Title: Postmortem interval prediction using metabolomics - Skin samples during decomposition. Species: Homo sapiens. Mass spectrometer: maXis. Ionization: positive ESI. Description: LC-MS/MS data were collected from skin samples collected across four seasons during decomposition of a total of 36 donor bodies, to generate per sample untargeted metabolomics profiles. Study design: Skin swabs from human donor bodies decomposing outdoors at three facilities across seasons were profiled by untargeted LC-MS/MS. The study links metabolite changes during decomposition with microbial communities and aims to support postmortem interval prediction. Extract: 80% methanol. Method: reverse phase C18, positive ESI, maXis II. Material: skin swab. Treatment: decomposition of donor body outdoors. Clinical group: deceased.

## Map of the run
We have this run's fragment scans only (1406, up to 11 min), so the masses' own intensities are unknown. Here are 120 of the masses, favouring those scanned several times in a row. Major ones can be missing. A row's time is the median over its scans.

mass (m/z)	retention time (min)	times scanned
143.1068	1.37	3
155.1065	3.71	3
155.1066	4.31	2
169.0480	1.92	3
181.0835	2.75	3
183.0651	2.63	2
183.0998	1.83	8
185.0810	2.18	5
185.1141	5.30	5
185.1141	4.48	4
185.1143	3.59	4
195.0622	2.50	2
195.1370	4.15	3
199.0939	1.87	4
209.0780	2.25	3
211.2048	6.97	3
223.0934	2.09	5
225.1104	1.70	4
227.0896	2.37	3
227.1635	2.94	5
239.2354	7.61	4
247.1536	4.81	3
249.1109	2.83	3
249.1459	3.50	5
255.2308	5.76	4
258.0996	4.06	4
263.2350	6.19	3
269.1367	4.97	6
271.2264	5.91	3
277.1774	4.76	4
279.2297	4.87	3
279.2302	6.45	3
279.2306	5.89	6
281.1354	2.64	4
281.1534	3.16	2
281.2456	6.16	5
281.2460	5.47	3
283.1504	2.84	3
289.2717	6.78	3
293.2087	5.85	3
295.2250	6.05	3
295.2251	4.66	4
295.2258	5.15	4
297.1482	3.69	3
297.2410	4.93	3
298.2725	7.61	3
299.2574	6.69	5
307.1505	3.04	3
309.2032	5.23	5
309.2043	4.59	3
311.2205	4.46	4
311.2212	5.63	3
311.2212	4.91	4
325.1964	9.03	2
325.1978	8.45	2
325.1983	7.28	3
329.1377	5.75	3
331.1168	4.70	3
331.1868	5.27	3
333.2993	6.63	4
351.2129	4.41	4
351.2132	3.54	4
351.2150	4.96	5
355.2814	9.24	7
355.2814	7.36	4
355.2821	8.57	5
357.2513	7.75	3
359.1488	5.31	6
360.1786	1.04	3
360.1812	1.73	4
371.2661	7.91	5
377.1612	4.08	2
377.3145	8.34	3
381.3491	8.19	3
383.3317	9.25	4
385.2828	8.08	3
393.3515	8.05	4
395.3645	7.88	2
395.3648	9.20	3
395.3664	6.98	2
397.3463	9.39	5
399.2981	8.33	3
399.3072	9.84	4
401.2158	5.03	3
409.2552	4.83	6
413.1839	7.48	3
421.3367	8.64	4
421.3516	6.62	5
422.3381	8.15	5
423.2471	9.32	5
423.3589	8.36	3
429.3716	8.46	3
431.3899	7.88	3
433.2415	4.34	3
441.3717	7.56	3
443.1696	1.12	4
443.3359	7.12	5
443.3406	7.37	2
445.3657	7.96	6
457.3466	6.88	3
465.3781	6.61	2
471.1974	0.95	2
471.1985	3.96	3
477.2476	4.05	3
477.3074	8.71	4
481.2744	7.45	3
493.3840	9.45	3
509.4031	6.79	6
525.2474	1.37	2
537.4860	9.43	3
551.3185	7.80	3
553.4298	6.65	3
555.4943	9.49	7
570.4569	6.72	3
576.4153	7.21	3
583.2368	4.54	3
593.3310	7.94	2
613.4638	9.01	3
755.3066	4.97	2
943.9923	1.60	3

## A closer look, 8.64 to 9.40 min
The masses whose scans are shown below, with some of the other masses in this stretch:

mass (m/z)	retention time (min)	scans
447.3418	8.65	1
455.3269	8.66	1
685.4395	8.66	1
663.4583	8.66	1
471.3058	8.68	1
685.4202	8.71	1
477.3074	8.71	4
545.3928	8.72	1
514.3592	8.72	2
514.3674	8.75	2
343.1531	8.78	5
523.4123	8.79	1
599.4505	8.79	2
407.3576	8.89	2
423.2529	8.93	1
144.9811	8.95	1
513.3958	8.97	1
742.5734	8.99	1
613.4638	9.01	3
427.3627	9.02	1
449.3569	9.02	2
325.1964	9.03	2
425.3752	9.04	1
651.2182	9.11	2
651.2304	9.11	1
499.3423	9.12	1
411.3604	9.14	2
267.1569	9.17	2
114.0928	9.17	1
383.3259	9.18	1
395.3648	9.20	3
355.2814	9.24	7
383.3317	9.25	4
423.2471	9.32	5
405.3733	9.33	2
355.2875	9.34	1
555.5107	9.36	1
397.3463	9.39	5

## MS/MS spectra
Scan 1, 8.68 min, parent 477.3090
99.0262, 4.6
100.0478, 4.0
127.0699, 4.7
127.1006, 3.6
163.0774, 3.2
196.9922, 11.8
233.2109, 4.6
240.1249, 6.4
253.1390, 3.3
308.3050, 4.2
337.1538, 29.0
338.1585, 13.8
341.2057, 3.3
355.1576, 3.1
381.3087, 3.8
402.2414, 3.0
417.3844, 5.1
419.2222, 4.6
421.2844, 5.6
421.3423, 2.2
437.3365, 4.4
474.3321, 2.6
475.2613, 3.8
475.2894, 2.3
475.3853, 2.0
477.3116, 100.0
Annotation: Best ion formula, uncertain: C26H47NaO4P+. Another ion of the same compound would help confirm this.

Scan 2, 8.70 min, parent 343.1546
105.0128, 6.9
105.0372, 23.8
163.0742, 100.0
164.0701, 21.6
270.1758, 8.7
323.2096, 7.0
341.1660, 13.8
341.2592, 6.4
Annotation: Tentatively Di(propylene glycol) dibenzoate, CC(COCC(C)OC(=O)c1ccccc1)OC(=O)c1ccccc1 (C20H22O5, [M+H]+). A better scan would help confirm this.
Chance of each structure for C20H22O5 [M+H]+: 67% Di(propylene glycol) dibenzoate, CC(COCC(C)OC(=O)c1ccccc1)OC(=O)c1ccccc1 | 8% 3-(3-benzoyloxypropoxy)propyl benzoate, O=C(OCCCOCCCOC(=O)c1ccccc1)c1ccccc1 | 7% 2-(2-benzoyloxypropoxy)propyl benzoate, CC(COC(=O)c1ccccc1)OCC(C)OC(=O)c1ccccc1 | 18% other

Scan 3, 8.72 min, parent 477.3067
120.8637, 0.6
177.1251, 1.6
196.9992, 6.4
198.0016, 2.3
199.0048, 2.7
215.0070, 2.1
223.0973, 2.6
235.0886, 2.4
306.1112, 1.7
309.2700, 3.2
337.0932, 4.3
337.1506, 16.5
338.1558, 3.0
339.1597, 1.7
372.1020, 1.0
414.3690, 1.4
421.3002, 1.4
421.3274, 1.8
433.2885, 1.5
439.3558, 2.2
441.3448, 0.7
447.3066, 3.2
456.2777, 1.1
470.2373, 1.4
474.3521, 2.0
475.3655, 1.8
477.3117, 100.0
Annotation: Best ion formula, uncertain: C26H47NaO4P+. Another ion of the same compound would help confirm this.

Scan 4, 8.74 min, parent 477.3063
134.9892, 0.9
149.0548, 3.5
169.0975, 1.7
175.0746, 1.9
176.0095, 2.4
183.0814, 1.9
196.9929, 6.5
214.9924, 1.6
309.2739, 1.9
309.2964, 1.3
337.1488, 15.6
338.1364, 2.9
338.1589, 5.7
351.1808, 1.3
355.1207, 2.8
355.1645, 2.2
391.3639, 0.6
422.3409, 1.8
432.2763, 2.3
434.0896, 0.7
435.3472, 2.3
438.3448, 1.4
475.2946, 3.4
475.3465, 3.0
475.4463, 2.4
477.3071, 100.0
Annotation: Best ion formula, uncertain: C26H47NaO4P+. Another ion of the same compound would help confirm this.

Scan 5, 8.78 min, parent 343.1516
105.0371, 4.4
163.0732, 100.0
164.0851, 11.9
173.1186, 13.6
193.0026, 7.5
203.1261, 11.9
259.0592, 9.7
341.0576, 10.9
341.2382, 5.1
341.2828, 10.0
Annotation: Assigned product ions: 259.0592 C14H11O5+, 173.1186 C9H17O3+. Likely Di(propylene glycol) dibenzoate, CC(COCC(C)OC(=O)c1ccccc1)OC(=O)c1ccccc1 (C20H22O5, [M+H]+). Some main peaks are unassigned, so the spectrum may be mixed.

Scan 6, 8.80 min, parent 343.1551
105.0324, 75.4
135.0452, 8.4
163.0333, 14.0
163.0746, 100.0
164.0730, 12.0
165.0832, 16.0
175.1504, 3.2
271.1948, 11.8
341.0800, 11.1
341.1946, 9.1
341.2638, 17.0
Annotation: Tentatively Di(propylene glycol) dibenzoate, CC(COCC(C)OC(=O)c1ccccc1)OC(=O)c1ccccc1 (C20H22O5, [M+H]+).
Chance of each structure for C20H22O5 [M+H]+: 51% Di(propylene glycol) dibenzoate, CC(COCC(C)OC(=O)c1ccccc1)OC(=O)c1ccccc1 | 10% 2-(2-benzoyloxypropoxy)propyl benzoate, CC(COC(=O)c1ccccc1)OCC(C)OC(=O)c1ccccc1 | 5% 3-(3-benzoyloxypropoxy)propyl benzoate, O=C(OCCCOCCCOC(=O)c1ccccc1)c1ccccc1 | 34% other

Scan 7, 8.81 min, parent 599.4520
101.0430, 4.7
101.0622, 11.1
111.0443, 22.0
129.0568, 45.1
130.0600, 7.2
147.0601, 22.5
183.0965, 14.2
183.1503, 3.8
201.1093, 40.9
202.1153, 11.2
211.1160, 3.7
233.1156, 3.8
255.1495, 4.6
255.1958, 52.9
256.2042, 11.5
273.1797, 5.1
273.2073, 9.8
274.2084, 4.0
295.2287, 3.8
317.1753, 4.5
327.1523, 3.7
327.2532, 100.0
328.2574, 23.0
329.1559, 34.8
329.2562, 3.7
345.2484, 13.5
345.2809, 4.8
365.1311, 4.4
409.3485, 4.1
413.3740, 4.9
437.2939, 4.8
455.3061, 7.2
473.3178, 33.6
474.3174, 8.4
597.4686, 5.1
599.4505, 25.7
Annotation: Best ion formula, uncertain: C34H63O8+. Another ion of the same compound would help confirm this.

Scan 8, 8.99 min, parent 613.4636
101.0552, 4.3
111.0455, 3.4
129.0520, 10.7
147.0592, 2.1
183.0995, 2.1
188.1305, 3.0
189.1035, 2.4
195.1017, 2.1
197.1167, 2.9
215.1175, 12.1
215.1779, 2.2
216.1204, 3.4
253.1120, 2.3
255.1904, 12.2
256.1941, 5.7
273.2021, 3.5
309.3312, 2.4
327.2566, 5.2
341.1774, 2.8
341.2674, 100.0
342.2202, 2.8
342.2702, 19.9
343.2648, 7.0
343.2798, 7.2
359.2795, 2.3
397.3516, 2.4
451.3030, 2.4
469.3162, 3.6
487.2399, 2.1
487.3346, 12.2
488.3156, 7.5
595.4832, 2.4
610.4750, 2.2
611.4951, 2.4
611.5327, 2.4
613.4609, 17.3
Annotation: Best ion formula, uncertain: C35H65O8+. Another ion of the same compound would help confirm this.

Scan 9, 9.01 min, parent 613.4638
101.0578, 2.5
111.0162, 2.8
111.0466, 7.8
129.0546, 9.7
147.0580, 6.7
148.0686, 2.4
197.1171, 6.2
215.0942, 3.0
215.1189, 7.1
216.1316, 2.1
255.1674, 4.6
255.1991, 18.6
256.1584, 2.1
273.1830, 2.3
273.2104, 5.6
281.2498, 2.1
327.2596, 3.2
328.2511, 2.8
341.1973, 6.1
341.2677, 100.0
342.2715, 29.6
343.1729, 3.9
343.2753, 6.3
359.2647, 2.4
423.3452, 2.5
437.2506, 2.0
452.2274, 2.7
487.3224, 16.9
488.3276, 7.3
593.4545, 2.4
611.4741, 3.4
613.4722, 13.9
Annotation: Best ion formula, uncertain: C35H65O8+. Another ion of the same compound would help confirm this.

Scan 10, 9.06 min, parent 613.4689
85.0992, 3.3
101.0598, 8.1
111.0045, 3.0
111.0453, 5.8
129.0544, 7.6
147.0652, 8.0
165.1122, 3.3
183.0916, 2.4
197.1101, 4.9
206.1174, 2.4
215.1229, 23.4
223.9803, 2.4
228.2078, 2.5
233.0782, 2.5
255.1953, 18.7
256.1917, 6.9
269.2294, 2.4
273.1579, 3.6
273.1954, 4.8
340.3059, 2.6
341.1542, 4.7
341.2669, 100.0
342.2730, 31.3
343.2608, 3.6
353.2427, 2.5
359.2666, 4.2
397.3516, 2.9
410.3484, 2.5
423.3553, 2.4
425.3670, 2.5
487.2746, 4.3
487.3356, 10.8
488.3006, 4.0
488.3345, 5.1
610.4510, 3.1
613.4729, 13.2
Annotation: Best ion formula, uncertain: C35H65O8+. Another ion of the same compound would help confirm this.

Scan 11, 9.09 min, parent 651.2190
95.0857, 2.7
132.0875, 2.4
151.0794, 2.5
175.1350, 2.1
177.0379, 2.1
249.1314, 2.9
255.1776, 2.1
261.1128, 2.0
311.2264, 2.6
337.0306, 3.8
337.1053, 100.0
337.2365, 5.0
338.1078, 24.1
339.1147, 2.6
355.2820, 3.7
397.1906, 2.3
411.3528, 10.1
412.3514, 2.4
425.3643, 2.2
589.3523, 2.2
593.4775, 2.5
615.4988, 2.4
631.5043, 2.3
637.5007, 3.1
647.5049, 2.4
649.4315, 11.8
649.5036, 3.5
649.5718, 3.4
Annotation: The ion is C36H36NaO10+. A better scan would help confirm this.

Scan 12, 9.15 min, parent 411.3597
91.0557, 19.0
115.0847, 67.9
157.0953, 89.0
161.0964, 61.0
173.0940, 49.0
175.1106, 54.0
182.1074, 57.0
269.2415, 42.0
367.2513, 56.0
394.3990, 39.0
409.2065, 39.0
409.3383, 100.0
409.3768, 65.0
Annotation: Best ion formula, uncertain: C29H47O+. A better scan would help confirm this.

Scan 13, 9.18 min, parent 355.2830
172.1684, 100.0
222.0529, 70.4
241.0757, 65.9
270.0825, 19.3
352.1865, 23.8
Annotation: Best ion formula, uncertain: C21H39O4+. A better scan would help confirm this.

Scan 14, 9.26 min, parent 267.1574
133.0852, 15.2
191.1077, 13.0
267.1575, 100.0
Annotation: Best ion formula, uncertain: C13H24NaO4+. A better scan would help confirm this.

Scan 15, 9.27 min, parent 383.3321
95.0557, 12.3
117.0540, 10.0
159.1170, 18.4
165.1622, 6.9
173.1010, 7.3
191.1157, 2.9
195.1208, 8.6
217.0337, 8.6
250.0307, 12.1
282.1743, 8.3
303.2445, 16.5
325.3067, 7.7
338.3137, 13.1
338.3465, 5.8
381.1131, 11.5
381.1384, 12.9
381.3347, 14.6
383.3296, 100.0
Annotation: Neutral losses: CH3NO to 338.3137. Fragments with one fitting formula: 117.0540 C5H9O3+. Formula: undetermined. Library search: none.

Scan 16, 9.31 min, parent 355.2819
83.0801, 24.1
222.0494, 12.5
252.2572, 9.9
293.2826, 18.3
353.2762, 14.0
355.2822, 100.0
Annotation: Best ion formula, uncertain: C21H39O4+. A better scan would help confirm this.

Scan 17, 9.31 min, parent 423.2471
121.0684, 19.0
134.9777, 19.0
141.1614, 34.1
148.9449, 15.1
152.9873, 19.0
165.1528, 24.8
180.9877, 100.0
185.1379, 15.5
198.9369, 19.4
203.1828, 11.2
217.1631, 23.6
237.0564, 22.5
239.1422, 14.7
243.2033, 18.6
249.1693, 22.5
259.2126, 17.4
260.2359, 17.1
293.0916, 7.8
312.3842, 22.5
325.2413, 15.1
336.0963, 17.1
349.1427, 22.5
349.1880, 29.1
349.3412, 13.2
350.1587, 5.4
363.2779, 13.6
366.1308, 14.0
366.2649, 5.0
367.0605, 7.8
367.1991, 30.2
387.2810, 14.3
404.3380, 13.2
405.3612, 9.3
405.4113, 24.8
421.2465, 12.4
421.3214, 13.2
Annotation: Best ion formula, uncertain: C20H40O7P+. A better scan would help confirm this. Some main peaks are unassigned, so the spectrum may be mixed.

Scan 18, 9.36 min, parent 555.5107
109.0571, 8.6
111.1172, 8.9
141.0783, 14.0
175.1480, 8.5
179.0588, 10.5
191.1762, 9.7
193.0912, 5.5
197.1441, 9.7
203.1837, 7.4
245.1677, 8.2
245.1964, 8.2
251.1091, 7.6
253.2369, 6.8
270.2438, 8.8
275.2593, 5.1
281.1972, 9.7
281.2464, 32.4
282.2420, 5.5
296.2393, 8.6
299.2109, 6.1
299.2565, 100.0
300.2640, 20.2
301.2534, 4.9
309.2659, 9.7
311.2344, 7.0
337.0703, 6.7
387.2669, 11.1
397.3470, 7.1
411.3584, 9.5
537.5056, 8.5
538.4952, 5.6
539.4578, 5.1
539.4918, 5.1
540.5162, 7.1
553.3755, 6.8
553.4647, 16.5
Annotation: Fragments with one fitting formula: 111.1172 C8H15+. Candidate ion formulas, none certain: C33H67N2O4+, score 0.14. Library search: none.

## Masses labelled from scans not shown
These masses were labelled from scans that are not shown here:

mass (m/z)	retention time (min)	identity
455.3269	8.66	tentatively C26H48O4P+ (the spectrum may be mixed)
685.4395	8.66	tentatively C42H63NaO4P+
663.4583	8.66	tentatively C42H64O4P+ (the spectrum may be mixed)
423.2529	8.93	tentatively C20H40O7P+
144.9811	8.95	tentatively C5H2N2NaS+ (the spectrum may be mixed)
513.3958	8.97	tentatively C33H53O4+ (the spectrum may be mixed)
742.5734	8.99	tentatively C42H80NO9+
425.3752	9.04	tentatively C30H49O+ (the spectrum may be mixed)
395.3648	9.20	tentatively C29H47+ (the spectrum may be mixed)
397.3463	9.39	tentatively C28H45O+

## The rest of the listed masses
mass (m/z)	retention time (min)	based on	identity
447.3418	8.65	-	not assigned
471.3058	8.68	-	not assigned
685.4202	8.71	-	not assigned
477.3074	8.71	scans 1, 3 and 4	tentatively C26H47NaO4P+
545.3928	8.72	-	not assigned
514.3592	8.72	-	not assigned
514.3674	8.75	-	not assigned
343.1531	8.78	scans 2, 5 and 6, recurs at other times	likely Di(propylene glycol) dibenzoate, C20H22O5 [M+H]+ (the spectrum may be mixed), usually a lab contaminant (perhaps background, or a peak's tail)
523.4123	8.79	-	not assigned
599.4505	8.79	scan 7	tentatively C34H63O8+
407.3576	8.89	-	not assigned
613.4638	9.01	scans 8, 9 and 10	tentatively C35H65O8+
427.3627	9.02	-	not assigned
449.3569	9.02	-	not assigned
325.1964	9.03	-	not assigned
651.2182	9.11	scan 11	probably C36H36NaO10+
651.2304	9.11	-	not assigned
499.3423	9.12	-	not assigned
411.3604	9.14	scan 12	tentatively C29H47O+
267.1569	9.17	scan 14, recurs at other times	tentatively C13H24NaO4+ (perhaps background, or a peak's tail)
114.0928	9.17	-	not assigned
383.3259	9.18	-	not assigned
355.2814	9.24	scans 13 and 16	tentatively C21H39O4+
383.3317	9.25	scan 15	not assigned
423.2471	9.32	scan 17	tentatively C20H40O7P+ (the spectrum may be mixed)
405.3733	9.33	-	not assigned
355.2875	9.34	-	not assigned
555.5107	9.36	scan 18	not assigned